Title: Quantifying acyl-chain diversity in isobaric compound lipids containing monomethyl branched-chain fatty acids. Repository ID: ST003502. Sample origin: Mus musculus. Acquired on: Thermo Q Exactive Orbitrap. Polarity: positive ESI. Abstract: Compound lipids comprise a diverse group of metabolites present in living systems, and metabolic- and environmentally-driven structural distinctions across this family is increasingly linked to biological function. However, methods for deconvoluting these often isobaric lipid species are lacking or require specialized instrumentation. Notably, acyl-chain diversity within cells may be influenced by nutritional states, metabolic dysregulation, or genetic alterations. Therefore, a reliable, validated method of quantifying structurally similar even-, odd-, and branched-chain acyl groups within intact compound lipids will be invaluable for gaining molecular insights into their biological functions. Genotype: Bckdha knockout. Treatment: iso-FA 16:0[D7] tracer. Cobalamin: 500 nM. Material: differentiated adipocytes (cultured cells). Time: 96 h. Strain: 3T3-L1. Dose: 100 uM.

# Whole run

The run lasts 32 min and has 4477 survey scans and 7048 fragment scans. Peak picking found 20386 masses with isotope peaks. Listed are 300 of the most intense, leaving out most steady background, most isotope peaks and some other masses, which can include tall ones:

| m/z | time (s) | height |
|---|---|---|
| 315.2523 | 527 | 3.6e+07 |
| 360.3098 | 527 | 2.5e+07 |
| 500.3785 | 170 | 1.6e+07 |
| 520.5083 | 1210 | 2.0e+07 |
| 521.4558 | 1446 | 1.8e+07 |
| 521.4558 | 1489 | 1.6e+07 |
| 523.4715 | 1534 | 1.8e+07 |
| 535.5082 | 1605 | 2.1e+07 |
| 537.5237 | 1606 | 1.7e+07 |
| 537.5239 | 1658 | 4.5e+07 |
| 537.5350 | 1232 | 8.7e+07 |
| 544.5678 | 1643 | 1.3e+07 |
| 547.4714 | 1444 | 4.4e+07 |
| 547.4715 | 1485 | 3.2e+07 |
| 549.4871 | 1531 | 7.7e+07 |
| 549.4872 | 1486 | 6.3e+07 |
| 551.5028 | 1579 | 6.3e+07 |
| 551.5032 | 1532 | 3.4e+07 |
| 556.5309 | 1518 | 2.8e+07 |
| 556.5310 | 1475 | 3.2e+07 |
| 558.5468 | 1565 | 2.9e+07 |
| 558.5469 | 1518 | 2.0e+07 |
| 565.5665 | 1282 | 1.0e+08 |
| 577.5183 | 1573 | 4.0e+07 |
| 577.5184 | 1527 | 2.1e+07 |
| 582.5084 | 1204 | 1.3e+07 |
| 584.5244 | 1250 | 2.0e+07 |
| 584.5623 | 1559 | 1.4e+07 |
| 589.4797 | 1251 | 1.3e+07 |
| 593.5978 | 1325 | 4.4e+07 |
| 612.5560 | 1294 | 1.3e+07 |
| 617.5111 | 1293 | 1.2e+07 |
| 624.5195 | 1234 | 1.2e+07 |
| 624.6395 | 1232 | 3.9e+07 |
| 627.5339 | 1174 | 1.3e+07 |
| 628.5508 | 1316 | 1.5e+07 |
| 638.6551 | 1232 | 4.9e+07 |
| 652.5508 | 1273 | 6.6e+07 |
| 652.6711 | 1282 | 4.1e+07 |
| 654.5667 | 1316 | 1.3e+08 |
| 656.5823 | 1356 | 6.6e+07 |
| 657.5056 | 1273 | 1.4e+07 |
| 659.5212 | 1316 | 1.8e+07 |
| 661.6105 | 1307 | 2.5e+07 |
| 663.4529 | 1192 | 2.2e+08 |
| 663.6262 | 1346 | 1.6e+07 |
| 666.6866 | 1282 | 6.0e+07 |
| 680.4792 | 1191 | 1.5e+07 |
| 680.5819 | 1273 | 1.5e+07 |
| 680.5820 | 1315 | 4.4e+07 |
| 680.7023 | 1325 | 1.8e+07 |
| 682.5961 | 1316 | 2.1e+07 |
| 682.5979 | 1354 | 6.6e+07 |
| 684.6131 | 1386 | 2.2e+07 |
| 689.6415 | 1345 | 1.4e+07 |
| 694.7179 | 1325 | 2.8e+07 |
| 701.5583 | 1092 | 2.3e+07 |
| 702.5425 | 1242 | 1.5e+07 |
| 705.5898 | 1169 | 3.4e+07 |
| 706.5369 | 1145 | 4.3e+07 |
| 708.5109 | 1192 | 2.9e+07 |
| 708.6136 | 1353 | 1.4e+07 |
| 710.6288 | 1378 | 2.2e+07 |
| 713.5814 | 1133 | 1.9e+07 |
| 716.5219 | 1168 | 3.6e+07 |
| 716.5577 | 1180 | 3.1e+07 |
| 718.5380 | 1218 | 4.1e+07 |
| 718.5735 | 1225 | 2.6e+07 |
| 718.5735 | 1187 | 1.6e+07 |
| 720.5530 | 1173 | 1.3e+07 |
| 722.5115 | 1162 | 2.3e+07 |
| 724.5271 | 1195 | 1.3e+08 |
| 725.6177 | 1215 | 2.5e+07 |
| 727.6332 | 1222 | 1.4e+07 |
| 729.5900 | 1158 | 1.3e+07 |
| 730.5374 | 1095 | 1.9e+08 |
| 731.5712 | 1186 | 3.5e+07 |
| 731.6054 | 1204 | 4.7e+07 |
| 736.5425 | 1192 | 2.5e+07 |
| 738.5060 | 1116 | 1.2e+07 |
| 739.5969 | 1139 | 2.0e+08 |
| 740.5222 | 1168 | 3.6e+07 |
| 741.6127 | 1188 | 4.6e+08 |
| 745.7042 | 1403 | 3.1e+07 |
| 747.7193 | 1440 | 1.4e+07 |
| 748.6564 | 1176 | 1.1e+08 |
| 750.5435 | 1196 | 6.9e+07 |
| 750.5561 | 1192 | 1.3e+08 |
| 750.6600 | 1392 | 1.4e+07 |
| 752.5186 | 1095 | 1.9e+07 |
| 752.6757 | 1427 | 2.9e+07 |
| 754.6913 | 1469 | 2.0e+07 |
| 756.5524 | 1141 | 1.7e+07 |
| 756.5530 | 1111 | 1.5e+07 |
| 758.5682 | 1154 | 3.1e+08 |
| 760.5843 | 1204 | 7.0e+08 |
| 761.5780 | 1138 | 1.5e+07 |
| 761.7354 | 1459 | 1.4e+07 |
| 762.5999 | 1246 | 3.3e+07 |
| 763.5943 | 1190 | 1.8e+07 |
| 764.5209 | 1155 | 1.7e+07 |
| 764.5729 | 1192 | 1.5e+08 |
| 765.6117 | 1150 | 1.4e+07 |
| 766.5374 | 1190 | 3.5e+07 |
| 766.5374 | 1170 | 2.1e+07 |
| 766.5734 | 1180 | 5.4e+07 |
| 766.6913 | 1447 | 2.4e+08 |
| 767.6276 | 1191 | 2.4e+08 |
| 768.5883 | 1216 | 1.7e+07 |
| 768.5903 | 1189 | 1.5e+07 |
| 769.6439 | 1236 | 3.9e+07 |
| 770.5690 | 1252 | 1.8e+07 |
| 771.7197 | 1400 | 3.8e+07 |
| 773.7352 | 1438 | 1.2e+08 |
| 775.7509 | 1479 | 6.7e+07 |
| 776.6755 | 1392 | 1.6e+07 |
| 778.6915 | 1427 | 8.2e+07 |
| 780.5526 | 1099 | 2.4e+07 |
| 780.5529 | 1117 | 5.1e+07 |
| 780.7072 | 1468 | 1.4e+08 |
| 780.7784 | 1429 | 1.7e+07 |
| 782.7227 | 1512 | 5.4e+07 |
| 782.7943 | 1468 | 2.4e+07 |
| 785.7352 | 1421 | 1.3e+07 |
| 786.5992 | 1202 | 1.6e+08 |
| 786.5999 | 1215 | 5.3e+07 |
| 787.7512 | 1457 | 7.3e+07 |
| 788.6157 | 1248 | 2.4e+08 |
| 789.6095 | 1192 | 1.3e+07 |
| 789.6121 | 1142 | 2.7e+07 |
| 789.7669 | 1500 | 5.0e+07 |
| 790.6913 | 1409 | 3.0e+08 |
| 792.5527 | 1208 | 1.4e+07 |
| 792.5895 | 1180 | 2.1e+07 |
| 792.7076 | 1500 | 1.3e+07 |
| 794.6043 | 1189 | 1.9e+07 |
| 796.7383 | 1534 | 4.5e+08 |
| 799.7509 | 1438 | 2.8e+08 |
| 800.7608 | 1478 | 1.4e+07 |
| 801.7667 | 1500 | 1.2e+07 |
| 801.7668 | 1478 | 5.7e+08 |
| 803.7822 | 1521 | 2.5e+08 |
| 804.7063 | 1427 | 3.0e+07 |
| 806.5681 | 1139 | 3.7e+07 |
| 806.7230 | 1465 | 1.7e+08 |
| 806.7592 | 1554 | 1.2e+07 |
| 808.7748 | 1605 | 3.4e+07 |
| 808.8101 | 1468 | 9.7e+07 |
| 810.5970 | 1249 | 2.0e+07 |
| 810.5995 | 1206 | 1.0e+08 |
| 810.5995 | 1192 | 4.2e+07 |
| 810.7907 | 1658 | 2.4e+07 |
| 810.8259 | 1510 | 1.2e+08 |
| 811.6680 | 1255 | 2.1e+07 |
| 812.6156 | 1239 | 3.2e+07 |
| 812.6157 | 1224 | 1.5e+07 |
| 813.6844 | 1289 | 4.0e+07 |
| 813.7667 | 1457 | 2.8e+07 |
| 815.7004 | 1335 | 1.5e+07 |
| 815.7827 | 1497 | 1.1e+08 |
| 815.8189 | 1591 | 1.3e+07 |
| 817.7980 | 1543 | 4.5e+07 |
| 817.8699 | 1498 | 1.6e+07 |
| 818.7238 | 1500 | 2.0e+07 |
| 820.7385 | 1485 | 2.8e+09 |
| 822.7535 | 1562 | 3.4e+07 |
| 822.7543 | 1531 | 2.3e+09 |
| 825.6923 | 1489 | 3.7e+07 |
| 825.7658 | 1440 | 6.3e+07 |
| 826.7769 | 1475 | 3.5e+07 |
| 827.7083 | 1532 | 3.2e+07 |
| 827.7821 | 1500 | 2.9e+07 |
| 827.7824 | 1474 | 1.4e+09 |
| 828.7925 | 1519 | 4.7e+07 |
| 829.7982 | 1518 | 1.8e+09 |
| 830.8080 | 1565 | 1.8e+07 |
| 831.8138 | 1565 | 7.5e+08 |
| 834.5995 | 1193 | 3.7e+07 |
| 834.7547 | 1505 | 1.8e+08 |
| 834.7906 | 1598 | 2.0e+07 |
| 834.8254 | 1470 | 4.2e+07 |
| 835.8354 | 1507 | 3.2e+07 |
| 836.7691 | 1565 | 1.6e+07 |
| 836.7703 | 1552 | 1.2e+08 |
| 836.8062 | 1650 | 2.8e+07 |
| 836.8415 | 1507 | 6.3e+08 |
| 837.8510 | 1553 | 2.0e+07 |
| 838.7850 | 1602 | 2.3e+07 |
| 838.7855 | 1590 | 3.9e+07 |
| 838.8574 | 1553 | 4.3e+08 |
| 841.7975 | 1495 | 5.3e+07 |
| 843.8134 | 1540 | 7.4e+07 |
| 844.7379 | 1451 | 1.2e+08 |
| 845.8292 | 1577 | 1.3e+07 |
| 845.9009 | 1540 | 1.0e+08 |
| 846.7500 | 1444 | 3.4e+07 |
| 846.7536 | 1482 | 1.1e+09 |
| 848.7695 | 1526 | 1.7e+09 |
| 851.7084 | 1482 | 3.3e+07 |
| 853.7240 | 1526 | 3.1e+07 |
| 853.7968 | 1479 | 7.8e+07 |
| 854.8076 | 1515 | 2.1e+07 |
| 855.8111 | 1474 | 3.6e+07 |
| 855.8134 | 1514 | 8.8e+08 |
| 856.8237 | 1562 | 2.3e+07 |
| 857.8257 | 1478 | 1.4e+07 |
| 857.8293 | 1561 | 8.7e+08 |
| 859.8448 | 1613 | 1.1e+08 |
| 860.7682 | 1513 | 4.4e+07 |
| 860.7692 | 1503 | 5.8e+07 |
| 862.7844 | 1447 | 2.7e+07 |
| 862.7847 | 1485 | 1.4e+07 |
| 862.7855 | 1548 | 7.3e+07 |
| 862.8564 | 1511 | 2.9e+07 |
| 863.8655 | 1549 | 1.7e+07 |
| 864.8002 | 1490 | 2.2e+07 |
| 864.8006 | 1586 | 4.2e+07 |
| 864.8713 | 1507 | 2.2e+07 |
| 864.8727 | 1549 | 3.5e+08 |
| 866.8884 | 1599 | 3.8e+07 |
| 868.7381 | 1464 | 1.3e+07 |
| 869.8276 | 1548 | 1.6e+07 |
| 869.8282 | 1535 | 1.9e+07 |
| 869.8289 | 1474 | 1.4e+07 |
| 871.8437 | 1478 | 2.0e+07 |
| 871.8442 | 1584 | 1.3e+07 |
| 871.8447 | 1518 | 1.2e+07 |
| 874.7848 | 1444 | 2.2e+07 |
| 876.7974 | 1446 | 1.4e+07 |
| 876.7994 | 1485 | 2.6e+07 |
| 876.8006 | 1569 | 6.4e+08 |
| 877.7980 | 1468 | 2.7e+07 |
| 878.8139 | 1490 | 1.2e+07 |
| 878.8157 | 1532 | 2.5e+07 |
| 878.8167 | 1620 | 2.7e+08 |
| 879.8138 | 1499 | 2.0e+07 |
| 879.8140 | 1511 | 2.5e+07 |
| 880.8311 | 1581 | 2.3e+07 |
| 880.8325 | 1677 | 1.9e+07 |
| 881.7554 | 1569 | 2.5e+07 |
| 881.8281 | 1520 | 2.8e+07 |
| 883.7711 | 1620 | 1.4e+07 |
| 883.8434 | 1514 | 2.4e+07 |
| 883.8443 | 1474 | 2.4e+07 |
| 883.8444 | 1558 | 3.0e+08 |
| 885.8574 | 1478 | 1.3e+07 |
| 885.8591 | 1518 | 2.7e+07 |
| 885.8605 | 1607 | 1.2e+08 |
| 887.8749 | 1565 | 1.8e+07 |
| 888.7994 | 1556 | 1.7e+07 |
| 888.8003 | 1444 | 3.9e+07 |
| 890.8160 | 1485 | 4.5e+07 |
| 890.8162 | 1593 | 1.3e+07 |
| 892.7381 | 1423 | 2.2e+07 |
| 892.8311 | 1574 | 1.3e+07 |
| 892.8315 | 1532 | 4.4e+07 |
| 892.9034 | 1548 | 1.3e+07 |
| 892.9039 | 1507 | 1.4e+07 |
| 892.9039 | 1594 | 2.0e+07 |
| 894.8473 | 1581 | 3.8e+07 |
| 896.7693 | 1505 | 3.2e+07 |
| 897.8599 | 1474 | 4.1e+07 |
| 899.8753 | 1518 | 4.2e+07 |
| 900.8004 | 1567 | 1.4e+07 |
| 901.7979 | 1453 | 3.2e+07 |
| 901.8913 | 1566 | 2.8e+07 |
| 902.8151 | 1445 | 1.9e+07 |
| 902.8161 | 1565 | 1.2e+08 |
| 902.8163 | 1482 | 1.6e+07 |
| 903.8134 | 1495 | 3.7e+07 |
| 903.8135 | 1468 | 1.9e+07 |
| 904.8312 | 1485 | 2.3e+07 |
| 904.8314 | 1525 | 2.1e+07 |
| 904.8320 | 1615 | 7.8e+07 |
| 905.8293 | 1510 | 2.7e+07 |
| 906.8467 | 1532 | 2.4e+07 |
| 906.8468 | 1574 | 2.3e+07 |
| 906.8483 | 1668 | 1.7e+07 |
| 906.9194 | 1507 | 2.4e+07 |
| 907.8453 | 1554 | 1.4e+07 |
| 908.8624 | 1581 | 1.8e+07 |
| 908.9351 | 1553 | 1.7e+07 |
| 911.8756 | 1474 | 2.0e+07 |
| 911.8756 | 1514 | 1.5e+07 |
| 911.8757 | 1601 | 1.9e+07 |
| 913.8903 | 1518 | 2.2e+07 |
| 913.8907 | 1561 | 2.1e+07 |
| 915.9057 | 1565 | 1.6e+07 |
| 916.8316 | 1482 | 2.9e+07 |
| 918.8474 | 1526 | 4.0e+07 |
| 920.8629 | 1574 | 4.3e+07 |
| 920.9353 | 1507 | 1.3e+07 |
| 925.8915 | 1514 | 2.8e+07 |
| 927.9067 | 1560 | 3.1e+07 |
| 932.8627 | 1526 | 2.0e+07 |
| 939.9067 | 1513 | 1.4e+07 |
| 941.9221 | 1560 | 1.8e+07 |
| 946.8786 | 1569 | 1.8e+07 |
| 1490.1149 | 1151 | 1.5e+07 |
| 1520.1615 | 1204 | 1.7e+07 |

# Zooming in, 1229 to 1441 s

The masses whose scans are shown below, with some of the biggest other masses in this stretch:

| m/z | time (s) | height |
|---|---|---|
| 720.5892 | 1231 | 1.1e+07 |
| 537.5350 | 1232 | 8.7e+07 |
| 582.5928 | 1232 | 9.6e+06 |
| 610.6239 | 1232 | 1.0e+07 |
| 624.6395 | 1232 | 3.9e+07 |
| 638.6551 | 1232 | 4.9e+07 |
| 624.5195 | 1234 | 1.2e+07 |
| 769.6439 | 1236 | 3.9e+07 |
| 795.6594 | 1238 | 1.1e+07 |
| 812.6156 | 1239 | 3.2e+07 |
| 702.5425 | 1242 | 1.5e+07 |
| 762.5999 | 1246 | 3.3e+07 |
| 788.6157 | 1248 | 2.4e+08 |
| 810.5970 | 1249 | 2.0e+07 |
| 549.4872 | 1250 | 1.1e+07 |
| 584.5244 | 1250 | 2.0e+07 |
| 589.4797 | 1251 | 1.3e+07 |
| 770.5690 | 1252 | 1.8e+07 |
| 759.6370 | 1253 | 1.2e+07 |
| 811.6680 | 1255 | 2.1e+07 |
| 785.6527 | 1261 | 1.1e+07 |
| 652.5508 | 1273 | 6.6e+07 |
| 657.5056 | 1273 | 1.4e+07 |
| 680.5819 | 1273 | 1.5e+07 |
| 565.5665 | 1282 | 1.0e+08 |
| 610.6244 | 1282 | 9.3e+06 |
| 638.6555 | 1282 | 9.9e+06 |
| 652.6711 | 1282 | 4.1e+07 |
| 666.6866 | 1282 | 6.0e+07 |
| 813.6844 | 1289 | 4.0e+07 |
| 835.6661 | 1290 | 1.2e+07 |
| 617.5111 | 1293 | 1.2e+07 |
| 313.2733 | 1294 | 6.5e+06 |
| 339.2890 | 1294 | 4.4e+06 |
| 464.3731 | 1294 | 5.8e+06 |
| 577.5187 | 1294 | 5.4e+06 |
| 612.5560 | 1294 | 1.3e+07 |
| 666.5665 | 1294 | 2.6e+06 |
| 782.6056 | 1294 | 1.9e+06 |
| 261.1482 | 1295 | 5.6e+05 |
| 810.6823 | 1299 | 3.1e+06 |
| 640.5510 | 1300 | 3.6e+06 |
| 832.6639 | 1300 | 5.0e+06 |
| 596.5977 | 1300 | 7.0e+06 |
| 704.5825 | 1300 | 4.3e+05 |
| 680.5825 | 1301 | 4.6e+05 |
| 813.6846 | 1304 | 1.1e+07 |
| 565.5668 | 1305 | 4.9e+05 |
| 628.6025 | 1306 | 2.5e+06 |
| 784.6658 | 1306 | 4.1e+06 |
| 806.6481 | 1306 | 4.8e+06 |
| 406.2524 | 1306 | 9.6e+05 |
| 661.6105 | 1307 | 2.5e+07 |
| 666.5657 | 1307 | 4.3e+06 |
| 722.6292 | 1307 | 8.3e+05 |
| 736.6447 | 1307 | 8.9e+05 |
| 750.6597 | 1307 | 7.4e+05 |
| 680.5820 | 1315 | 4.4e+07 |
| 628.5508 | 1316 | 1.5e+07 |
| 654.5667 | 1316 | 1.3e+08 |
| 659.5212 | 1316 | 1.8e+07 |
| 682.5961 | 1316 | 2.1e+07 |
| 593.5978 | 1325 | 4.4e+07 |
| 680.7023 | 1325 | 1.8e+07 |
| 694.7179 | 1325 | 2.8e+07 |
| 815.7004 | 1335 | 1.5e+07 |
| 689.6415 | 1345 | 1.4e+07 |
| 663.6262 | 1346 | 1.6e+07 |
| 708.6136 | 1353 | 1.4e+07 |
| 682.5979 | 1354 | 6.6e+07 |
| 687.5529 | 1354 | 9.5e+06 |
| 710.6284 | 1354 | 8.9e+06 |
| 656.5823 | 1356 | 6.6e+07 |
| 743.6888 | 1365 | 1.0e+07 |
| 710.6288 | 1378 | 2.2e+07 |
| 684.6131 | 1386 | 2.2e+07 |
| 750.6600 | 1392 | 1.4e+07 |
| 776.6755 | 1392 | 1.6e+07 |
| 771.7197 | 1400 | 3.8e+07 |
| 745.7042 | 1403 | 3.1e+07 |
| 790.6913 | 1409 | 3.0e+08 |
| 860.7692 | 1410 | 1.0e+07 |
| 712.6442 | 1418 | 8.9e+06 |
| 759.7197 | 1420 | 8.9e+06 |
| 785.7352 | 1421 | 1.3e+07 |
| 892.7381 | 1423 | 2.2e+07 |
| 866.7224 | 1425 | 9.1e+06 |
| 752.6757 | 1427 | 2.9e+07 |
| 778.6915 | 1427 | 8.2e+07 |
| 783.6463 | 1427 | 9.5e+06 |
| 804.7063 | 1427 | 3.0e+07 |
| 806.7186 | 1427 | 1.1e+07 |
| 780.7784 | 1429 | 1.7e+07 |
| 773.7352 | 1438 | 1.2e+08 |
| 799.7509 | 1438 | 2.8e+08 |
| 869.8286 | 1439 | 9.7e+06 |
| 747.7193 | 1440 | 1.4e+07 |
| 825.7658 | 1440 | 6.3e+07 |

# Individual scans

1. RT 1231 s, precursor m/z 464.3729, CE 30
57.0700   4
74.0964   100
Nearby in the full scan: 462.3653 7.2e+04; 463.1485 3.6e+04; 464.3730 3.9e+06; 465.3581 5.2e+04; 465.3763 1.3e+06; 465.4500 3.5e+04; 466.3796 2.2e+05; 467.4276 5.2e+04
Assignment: Tentative composition C28H50NO4+.
Annotated peaks:
57.0700 C4H9+
74.0964 C4H12N+

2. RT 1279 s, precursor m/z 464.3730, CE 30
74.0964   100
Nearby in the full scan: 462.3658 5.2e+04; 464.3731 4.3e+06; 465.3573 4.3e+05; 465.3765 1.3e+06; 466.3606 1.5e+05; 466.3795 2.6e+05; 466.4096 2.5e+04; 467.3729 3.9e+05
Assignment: Tentative composition C28H50NO4+.
Annotated peaks:
74.0964 C4H12N+

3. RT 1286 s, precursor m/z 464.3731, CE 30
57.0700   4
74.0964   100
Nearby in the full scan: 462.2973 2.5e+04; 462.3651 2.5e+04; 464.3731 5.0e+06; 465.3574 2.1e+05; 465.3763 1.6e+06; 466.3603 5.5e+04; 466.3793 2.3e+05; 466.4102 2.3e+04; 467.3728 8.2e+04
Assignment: Tentative composition C28H50NO4+.
Annotated peaks:
57.0700 C4H9+
74.0964 C4H12N+

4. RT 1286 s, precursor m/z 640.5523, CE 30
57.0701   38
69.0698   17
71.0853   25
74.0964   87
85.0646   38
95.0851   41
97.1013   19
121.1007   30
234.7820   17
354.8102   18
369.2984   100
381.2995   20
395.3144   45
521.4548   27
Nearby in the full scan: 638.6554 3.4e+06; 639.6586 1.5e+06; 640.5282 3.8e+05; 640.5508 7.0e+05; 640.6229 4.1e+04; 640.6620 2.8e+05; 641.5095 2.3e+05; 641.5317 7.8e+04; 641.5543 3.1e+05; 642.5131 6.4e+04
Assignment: Ion formula C38H74NO6+; adduct and structure open. This scan alone may not settle the call. The spectrum may be mixed.
Annotated peaks:
57.0701 C4H9+
69.0698 C5H9+
71.0853 C5H11+
85.0646 C5H9O+
95.0851 C7H11+
97.1013 C7H13+
121.1007 C9H13+
369.2984 C22H41O4+
381.2995 C23H41O4+
395.3144 C24H43O4+
521.4548 C33H61O4+

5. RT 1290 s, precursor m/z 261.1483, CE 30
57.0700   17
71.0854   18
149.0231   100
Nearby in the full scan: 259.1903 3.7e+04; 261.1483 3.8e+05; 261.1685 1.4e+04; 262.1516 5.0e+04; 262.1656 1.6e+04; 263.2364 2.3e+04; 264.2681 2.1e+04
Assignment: Ion formula C16H21O3+; adduct and structure open. Likely class: Benzene and substituted derivatives.
Annotated peaks:
57.0700 C4H9+
71.0854 C5H11+
149.0231 C8H5O3+

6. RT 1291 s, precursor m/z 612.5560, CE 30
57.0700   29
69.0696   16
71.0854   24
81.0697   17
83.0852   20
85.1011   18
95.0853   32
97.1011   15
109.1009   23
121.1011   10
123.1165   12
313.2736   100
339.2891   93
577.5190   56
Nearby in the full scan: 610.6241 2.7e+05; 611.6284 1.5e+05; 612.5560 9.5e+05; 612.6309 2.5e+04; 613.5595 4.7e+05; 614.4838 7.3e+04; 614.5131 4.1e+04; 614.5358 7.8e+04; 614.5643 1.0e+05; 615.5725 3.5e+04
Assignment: DG 16:0_18:1, C37H70O5, [M+NH4]+; diacylglycerol by its class-specific fragments.
Annotated peaks:
57.0700 C4H9+
69.0696 C5H9+
71.0854 C5H11+
81.0697 C6H9+
83.0852 C6H11+
85.1011 C6H13+
95.0853 C7H11+
97.1011 C7H13+
109.1009 C8H13+
121.1011 C9H13+
123.1165 C9H15+
313.2736 C19H37O3+
339.2891 C21H39O3+
577.5190 C37H69O4+ (H2O + NH3 lost)

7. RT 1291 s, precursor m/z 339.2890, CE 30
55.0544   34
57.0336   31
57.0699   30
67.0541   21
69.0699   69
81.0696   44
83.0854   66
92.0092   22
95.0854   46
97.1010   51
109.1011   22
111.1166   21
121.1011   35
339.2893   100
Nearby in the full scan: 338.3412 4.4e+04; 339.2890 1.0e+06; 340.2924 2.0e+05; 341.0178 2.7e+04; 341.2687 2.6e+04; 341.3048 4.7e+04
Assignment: Elutes with scan 6, whose fragments include this mass, so it may be a piece formed before the scan. Going by this scan only: Ion formula C21H39O3+; adduct and structure open. Likely class: Glycerolipids. Possibly formed in the source.
Annotated peaks:
55.0544 C4H7+
57.0336 C3H5O+
57.0699 C4H9+
67.0541 C5H7+
69.0699 C5H9+
81.0696 C6H9+
83.0854 C6H11+
95.0854 C7H11+
97.1010 C7H13+
109.1011 C8H13+
111.1166 C8H15+
121.1011 C9H13+
339.2893 precursor

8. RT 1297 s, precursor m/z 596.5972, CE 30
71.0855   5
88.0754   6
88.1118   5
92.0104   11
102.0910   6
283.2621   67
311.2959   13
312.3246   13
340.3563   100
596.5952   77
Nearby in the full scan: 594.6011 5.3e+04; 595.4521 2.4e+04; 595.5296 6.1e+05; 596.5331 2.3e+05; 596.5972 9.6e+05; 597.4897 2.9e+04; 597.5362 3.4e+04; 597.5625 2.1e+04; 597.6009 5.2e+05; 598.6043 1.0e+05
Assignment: Ion formula C38H78NO3+; adduct and structure open.
Annotated peaks:
71.0855 C5H11+
283.2621 C18H35O2+
312.3246 C20H42NO+
340.3563 C22H46NO+
596.5952 precursor

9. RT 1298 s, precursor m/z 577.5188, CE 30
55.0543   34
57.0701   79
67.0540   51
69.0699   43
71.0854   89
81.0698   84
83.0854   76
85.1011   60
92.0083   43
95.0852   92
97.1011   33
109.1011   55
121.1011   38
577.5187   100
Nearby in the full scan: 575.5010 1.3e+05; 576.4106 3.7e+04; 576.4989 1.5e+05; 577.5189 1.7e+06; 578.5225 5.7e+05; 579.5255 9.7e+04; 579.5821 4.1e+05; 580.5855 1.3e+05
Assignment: Ion formula C37H69O4+; adduct and structure open. Likely class: Glycerolipids.
Annotated peaks:
55.0543 C4H7+
57.0701 C4H9+
67.0540 C5H7+
69.0699 C5H9+
71.0854 C5H11+
81.0698 C6H9+
83.0854 C6H11+
85.1011 C6H13+
95.0852 C7H11+
97.1011 C7H13+
109.1011 C8H13+
121.1011 C9H13+
577.5187 precursor

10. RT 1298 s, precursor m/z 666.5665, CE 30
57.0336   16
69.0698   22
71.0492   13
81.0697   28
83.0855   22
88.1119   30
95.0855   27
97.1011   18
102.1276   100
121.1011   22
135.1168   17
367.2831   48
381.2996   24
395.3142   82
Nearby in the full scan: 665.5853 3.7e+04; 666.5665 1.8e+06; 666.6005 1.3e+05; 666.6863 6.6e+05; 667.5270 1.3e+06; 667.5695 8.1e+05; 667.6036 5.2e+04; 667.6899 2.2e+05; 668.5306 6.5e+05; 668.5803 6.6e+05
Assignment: Ion formula C40H76NO6+; adduct and structure open. Likely class: Glycerolipids.
Annotated peaks:
57.0336 C3H5O+
69.0698 C5H9+
71.0492 C4H7O+
81.0697 C6H9+
83.0855 C6H11+
95.0855 C7H11+
97.1011 C7H13+
121.1011 C9H13+
135.1168 C10H15+
367.2831 C22H39O4+
381.2996 C23H41O4+
395.3142 C24H43O4+

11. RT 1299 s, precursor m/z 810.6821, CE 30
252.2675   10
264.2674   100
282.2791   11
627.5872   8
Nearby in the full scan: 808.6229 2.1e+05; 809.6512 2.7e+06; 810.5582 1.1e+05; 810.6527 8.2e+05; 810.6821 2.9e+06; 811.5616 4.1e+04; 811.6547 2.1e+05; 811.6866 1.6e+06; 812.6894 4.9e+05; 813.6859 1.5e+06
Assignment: [M+H]+ of HexCer 18:1;O2/24:1, C48H91NO8 (rule-based lipid annotation).
Annotated peaks:
252.2675 C17H34N+
264.2674 C18H34N+
282.2791 C18H36NO+

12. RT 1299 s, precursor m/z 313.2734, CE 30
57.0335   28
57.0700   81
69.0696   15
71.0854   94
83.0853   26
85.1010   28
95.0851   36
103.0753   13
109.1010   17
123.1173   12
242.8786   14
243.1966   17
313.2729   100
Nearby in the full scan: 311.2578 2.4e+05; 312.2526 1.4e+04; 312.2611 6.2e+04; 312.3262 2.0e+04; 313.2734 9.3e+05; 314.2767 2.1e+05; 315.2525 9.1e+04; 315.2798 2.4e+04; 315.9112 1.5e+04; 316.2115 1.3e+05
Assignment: Appears at about the same time as scan 6, which has this ion among its fragments, so it may be a piece broken off in the ion source. Going by this scan only: Ion formula C19H37O3+; adduct and structure open.
Annotated peaks:
57.0335 C3H5O+
57.0700 C4H9+
69.0696 C5H9+
71.0854 C5H11+
83.0853 C6H11+
85.1010 C6H13+
95.0851 C7H11+
103.0753 C5H11O2+
109.1010 C8H13+
123.1173 C9H15+
313.2729 precursor

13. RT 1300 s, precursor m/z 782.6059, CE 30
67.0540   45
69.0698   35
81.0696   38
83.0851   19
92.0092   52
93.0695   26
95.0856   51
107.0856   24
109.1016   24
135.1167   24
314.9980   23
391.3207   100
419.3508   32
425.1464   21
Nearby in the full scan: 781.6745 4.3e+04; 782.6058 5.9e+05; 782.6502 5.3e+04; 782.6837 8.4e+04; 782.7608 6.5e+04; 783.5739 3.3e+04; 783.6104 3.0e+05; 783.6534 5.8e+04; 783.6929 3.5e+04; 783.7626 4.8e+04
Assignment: Ion formula C45H85NO7P+; adduct and structure open. Likely class: Glycerophospholipids.
Annotated peaks:
67.0540 C5H7+
69.0698 C5H9+
81.0696 C6H9+
83.0851 C6H11+
93.0695 C7H9+
95.0856 C7H11+
107.0856 C8H11+
109.1016 C8H13+
135.1167 C10H15+
391.3207 C25H43O3+
419.3508 C27H47O3+

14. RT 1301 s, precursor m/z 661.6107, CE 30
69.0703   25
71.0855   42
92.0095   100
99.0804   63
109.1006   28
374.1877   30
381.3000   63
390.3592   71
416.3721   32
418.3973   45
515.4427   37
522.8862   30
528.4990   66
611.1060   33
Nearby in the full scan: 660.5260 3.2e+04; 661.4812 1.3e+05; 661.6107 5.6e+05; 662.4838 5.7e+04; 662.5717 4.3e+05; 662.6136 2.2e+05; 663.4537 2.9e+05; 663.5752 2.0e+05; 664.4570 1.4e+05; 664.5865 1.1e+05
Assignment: By mass alone: 109.1006 C8H13+, 99.0804 C6H11O+, 71.0855 C5H11+, 69.0703 C5H9+.

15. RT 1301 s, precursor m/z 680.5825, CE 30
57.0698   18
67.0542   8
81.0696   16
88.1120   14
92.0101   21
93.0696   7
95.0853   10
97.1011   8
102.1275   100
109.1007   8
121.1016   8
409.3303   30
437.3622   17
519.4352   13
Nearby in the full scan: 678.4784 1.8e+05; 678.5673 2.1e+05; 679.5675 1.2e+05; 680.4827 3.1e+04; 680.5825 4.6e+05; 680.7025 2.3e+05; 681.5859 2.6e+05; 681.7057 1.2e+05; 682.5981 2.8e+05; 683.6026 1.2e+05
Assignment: Ion formula C41H78NO6+; adduct and structure open. Likely class: Glycerolipids.
Annotated peaks:
57.0698 C4H9+
67.0542 C5H7+
81.0696 C6H9+
93.0696 C7H9+
95.0853 C7H11+
97.1011 C7H13+
109.1007 C8H13+
121.1016 C9H13+
409.3303 C25H45O4+
437.3622 C27H49O4+

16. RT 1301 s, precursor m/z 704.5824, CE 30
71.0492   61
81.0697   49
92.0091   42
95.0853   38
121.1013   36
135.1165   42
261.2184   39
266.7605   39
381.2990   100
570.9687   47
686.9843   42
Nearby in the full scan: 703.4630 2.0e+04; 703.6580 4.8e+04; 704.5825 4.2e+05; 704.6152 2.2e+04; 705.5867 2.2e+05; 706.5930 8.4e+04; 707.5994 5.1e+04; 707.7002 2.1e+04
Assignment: Tentative composition C43H78NO6+.
Annotated peaks:
71.0492 C4H7O+
81.0697 C6H9+
95.0853 C7H11+
121.1013 C9H13+
135.1165 C10H15+
381.2990 C23H41O4+

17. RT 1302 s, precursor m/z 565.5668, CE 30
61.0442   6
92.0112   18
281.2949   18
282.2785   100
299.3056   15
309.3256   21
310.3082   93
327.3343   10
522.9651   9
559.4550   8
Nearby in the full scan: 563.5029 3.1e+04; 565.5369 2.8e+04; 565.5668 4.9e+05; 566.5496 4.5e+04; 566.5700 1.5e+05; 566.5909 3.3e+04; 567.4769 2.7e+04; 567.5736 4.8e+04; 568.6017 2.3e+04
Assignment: Tentative composition C36H73N2O2+. This spectrum alone may not be enough to confirm it.
Structure candidates for C36H72N2O2 [M+H]+, most likely first:
N-[2-(hexadecanoylamino)ethyl]octadecanamide, CCCCCCCCCCCCCCCCCC(=O)NCCNC(=O)CCCCCCCCCCCCCCC: 0.11
CCCCCCCCCCCCCCCC(=O)NCCN(CC)C(=O)CCCCCCCCCCCCCCC (in silico): 0.05
not listed: 0.84
Annotated peaks:
281.2949 C18H37N2+
282.2785 C18H36NO+
299.3056 C18H39N2O+
309.3256 C20H41N2+

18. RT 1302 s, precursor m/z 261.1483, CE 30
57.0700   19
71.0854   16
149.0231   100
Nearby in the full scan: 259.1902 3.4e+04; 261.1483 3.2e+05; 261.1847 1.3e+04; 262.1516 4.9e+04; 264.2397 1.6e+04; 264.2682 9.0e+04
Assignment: Ion formula C16H21O3+; adduct and structure open. Likely class: Benzene and substituted derivatives.
Annotated peaks:
57.0700 C4H9+
71.0854 C5H11+
149.0231 C8H5O3+

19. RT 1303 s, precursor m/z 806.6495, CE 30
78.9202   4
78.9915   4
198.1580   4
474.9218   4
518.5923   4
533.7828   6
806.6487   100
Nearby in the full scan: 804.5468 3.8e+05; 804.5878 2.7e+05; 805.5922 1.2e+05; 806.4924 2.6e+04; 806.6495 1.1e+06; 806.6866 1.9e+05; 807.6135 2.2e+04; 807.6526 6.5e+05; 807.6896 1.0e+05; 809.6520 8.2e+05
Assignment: Ion formula C46H89NNaO8+; adduct and structure open. Another ion of the same compound would help confirm this.

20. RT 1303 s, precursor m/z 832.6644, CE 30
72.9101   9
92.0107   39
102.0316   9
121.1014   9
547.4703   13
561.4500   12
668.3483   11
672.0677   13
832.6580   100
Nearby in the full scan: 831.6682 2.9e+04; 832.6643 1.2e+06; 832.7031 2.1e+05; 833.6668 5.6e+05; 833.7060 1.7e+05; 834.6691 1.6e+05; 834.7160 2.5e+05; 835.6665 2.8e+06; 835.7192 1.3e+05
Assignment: Appears at about the same time as scan 11, and the two masses fit one molecule, C48H91NO8, as [M+H]+ there and [M+Na]+ here. [M+Na]+ of HexCer 42:2;O2, C48H91NO8. Another ion of the same compound would help confirm this.
Annotated peaks:
92.0107 C3H3NNaO+
102.0316 C5H5NNa+
121.1014 C9H13+
832.6580 precursor

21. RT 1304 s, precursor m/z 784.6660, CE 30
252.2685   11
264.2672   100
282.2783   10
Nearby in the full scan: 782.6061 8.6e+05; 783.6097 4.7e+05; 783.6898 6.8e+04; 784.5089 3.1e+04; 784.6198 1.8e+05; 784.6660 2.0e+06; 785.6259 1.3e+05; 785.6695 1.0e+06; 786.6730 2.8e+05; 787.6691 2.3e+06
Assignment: Fragments are those of a hexosylceramide. Mass fits HexCer 18:1;O2/22:0, C46H89NO8, as [M+H]+.
Annotated peaks:
252.2685 C17H34N+
264.2672 C18H34N+
282.2783 C18H36NO+

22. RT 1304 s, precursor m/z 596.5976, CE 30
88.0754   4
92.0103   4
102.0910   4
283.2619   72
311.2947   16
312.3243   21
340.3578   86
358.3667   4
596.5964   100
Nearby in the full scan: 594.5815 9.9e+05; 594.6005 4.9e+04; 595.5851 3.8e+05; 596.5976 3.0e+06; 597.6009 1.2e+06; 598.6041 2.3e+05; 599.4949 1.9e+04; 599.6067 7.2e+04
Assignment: Ion formula C38H78NO3+; adduct and structure open.
Annotated peaks:
283.2619 C18H35O2+
311.2947 C20H39O2+
312.3243 C20H42NO+
340.3578 C22H46NO+
358.3667 C22H48NO2+
596.5964 precursor

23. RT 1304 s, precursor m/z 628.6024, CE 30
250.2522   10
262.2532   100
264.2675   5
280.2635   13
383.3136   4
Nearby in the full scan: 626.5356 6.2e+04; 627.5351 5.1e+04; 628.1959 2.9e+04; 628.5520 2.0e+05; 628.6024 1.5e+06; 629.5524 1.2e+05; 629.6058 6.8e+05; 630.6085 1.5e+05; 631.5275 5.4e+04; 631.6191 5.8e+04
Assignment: Ion formula C42H78NO2+; adduct and structure open.
Annotated peaks:
250.2522 C17H32N+
262.2532 C18H32N+
264.2675 C18H34N+
280.2635 C18H34NO+

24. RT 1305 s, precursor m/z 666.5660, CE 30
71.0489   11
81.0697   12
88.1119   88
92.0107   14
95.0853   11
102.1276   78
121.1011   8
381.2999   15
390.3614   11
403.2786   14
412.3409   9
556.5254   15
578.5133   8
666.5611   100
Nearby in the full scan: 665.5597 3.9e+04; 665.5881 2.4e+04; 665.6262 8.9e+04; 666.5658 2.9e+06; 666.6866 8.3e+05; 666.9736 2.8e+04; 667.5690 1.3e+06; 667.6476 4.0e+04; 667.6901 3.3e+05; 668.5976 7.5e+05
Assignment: Formula candidates: C40H76NO6+ 0.83. If C40H76NO6+: fragments: 578.5133 C36H68NO4+, 412.3409 C24H46NO4+, 381.2999 C23H41O4+, 121.1011 C9H13+, 95.0853 C7H11+, 81.0697 C6H9+, 71.0489 C4H7O+.

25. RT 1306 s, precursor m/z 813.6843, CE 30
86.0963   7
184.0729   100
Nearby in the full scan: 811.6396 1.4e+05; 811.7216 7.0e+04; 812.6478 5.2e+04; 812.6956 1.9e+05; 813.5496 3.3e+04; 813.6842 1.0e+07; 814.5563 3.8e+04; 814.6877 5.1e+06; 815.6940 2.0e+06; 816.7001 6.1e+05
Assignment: [M+H]+ of SM 42:2;O2, C47H93N2O6P.
Annotated peaks:
86.0963 C5H12N+
184.0729 C5H15NO4P+

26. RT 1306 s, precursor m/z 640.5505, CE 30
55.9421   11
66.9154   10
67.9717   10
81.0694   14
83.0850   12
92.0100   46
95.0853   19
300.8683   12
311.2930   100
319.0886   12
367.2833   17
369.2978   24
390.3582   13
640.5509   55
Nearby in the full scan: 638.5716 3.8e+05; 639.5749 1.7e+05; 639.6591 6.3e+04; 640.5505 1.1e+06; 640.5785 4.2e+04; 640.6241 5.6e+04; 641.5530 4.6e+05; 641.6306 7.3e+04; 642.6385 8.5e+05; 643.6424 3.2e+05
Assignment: Tentative composition C38H74NO6+.
Annotated peaks:
81.0694 C6H9+
83.0850 C6H11+
95.0853 C7H11+
311.2930 C20H39O2+
367.2833 C22H39O4+
369.2978 C22H41O4+
390.3582 C22H48NO4+
640.5509 precursor

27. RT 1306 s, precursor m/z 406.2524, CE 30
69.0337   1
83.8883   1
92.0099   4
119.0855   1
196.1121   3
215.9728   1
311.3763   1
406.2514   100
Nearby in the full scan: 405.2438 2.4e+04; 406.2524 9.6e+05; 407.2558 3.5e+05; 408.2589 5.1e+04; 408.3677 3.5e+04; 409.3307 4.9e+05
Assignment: Ion formula C30H32N+; adduct and structure open. This scan alone may not settle the call.

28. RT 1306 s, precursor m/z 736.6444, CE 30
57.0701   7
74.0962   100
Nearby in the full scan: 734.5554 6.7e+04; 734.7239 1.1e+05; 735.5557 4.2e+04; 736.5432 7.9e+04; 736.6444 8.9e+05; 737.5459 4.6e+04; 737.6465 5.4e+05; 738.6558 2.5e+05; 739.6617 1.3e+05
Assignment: Tentative composition C45H86NO6+.
Annotated peaks:
57.0701 C4H9+
74.0962 C4H12N+

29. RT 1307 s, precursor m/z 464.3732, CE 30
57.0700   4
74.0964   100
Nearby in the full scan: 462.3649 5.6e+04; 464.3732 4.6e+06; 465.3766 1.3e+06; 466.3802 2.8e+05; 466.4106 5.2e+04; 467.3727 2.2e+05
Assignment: Tentative composition C28H50NO4+.
Annotated peaks:
57.0700 C4H9+
74.0964 C4H12N+

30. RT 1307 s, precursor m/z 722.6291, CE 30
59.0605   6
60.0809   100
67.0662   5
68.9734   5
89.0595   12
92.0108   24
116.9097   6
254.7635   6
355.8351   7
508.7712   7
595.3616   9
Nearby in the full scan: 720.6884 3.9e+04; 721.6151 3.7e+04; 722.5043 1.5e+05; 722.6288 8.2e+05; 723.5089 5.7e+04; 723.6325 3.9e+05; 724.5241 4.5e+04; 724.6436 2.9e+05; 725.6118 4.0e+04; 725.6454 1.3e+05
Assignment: Tentative composition C44H84NO6+. Another ion of the same compound would help confirm this.
Annotated peaks:
60.0809 C3H10N+

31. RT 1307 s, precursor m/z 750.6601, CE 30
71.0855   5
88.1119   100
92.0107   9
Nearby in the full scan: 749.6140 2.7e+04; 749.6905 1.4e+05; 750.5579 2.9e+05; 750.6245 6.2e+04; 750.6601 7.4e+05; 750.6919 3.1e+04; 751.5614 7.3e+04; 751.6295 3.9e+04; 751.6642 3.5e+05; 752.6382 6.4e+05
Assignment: Tentative composition C46H88NO6+.
Annotated peaks:
71.0855 C5H11+

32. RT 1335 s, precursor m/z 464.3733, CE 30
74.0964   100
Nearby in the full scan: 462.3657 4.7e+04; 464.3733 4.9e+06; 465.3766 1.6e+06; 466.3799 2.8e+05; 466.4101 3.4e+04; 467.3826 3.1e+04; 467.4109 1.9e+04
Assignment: Tentative composition C28H50NO4+.
Annotated peaks:
74.0964 C4H12N+

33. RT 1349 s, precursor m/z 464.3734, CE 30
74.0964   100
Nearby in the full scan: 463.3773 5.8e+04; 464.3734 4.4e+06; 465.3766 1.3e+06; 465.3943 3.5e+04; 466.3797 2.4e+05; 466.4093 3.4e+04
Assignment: Tentative composition C28H50NO4+.
Annotated peaks:
74.0964 C4H12N+

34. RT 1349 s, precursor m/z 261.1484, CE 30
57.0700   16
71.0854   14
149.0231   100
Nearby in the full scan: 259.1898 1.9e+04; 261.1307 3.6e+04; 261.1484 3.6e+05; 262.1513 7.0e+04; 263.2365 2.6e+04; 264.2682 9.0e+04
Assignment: Ion formula C16H21O3+; adduct and structure open.
Annotated peaks:
57.0700 C4H9+
71.0854 C5H11+
149.0231 C8H5O3+

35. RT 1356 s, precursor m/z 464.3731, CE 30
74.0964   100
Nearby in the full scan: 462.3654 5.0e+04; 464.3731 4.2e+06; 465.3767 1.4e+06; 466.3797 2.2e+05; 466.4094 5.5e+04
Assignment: Tentative composition C28H50NO4+.
Annotated peaks:
74.0964 C4H12N+

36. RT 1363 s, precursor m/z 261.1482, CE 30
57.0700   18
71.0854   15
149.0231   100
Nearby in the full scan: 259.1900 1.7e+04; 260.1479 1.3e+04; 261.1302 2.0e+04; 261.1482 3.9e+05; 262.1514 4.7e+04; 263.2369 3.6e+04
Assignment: Ion formula C16H21O3+; adduct and structure open. Likely class: Benzene and substituted derivatives.
Annotated peaks:
57.0700 C4H9+
71.0854 C5H11+
149.0231 C8H5O3+

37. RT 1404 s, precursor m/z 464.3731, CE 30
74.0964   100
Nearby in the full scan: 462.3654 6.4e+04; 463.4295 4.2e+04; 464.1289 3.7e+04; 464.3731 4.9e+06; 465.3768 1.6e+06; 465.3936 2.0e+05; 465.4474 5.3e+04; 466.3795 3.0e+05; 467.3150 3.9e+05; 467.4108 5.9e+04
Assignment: Tentative composition C28H50NO4+.
Annotated peaks:
74.0964 C4H12N+

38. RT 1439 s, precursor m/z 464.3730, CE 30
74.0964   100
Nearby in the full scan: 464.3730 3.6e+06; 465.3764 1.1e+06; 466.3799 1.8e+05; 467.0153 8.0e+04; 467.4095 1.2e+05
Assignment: Tentative composition C28H50NO4+.
Annotated peaks:
74.0964 C4H12N+

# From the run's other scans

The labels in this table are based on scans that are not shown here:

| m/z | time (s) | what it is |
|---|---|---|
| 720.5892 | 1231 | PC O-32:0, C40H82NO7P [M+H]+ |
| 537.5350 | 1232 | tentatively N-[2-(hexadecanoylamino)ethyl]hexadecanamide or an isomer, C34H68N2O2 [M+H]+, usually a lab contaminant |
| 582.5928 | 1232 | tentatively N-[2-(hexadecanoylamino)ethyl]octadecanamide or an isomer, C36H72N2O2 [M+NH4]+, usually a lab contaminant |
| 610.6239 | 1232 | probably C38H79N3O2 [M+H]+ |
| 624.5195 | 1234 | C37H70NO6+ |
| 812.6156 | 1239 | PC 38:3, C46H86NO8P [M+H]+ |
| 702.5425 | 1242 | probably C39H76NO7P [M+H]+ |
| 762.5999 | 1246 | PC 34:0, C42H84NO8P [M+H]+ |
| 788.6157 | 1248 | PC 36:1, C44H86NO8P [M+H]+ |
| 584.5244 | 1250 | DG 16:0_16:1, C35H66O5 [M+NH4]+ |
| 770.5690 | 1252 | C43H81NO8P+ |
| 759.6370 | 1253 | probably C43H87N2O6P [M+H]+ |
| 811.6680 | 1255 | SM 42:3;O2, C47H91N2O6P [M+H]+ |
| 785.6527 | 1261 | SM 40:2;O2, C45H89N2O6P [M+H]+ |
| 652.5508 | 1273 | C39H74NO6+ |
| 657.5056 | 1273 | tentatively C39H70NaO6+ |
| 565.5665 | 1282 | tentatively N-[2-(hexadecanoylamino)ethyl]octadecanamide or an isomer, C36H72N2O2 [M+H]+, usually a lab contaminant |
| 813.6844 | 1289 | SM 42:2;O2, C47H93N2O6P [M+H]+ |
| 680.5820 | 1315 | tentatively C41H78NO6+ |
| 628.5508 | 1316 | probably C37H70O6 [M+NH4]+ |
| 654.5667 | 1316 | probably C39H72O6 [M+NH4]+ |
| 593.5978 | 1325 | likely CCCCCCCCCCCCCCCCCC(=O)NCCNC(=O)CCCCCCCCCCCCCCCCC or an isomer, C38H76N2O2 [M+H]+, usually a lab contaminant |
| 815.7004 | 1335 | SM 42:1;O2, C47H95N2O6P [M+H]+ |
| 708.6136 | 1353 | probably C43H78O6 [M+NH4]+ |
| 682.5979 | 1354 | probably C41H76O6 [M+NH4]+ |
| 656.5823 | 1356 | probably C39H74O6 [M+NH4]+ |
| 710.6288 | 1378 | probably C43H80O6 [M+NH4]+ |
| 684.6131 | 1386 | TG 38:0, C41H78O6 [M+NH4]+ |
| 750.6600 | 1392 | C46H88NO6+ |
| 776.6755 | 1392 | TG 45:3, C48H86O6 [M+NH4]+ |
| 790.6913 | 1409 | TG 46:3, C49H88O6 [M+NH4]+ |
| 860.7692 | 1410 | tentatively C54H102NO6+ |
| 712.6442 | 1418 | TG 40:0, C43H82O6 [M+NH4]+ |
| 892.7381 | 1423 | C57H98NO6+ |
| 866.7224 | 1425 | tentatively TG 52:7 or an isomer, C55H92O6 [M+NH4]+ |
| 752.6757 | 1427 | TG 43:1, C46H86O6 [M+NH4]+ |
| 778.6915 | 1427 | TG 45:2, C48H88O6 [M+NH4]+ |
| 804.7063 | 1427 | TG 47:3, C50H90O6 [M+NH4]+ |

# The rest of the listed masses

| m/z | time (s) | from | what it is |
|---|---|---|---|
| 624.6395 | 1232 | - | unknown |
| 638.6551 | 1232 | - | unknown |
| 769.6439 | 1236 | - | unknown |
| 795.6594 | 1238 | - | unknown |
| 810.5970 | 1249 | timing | probably [M+Na]+ of the molecule that gives 788.6157 (PC 36:1) |
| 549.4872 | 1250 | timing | probably [M+H-H2O]+ of the molecule that gives 584.5244 (DG 16:0_16:1) |
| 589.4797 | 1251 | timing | probably [M+Na]+ of the molecule that gives 584.5244 (DG 16:0_16:1) |
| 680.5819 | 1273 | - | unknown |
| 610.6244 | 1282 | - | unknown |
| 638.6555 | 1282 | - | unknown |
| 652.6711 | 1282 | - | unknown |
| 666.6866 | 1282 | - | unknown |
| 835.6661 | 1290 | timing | probably [M+Na]+ of the molecule that gives 813.6844 (SM 42:2;O2) |
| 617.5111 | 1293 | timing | probably [M+Na]+ of the molecule that gives 612.5560 (DG 16:0_18:1) |
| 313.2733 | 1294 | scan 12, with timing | C19H37O3+, probably an in-source fragment of the molecule that gives 612.5560 (DG 16:0_18:1) |
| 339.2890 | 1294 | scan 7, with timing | C21H39O3+, probably an in-source fragment of the molecule that gives 612.5560 (DG 16:0_18:1) |
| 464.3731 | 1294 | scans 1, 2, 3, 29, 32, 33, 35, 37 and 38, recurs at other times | tentatively C28H50NO4+ (perhaps background, or a peak's tail) |
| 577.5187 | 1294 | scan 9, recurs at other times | C37H69O4+ (perhaps background, or a peak's tail) |
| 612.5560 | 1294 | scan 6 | DG 16:0_18:1, C37H70O5 [M+NH4]+ |
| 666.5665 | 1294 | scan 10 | C40H76NO6+ |
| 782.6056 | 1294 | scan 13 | C45H85NO7P+ |
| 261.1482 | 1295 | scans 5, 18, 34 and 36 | C16H21O3+ |
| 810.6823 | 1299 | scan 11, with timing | probably [M+H]+ of the molecule that gives 832.6639 (likely HexCer 42:2;O2) |
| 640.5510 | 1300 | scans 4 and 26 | probably C38H74NO6+ (the spectrum may be mixed) |
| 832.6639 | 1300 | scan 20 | likely HexCer 42:2;O2, C48H91NO8 [M+Na]+ |
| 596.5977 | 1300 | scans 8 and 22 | C38H78NO3+ |
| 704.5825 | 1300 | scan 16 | tentatively C43H78NO6+ |
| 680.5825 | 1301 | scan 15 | C41H78NO6+ |
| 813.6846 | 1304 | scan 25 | SM 42:2;O2, C47H93N2O6P [M+H]+ |
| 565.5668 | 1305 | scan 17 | tentatively C36H73N2O2+ |
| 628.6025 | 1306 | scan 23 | C42H78NO2+ |
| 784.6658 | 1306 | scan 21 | HexCer 18:1;O2/22:0, C46H89NO8 [M+H]+ |
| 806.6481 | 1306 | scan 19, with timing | probably [M+Na]+ of the molecule that gives 784.6658 (HexCer 18:1;O2/22:0) |
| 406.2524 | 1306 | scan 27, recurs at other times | probably C30H32N+ (perhaps background, or a peak's tail) |
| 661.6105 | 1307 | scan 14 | unknown |
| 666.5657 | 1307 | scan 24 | unknown |
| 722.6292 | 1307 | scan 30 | tentatively C44H84NO6+ |
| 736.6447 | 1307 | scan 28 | tentatively C45H86NO6+ |
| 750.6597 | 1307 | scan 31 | tentatively C46H88NO6+ |
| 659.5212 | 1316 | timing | probably [M+Na]+ of the molecule that gives 654.5667 (C39H72O6) |
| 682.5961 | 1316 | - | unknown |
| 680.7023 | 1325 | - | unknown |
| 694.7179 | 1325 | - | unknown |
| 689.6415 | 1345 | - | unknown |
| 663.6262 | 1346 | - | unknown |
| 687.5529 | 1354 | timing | probably [M+Na]+ of the molecule that gives 682.5979 (C41H76O6) |
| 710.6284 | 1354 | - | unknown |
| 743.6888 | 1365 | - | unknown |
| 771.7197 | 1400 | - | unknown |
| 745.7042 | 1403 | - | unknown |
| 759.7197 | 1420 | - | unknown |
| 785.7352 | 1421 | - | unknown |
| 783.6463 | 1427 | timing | probably [M+Na]+ of the molecule that gives 778.6915 (TG 45:2) |
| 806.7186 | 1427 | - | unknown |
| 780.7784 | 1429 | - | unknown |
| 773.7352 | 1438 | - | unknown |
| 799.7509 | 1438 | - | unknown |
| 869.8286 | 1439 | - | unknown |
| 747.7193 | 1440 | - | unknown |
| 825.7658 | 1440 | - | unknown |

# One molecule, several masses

- At 1248 s, 2 masses probably come from one molecule, PC 36:1 (C44H86NO8P): 788.6157 [M+H]+ and 810.5970 [M+Na]+.
- At 1250 s, 3 masses probably come from one molecule, DG 16:0_16:1 (C35H66O5): 584.5244 [M+NH4]+, 589.4797 [M+Na]+ and 549.4872 [M+H-H2O]+.
- At 1289 s, 2 masses probably come from one molecule, SM 42:2;O2 (C47H93N2O6P): 813.6844 [M+H]+ and 835.6661 [M+Na]+.
- At 1294 s, 4 masses probably come from one molecule, DG 16:0_18:1 (C37H70O5): 612.5560 [M+NH4]+, 617.5111 [M+Na]+, 313.2733 fragment and 339.2890 fragment.
- At 1300 s, 2 masses probably come from one molecule, likely HexCer 42:2;O2 (C48H91NO8): 832.6639 [M+Na]+ and 810.6823 [M+H]+.
- At 1306 s, 2 masses probably come from one molecule, HexCer 18:1;O2/22:0 (C46H89NO8): 784.6658 [M+H]+ and 806.6481 [M+Na]+.
- At 1316 s, 2 masses probably come from one molecule, C39H72O6: 654.5667 [M+NH4]+ and 659.5212 [M+Na]+.
- At 1354 s, 2 masses probably come from one molecule, C41H76O6: 682.5979 [M+NH4]+ and 687.5529 [M+Na]+.
- At 1427 s, 2 masses probably come from one molecule, TG 45:2 (C48H88O6): 778.6915 [M+NH4]+ and 783.6463 [M+Na]+.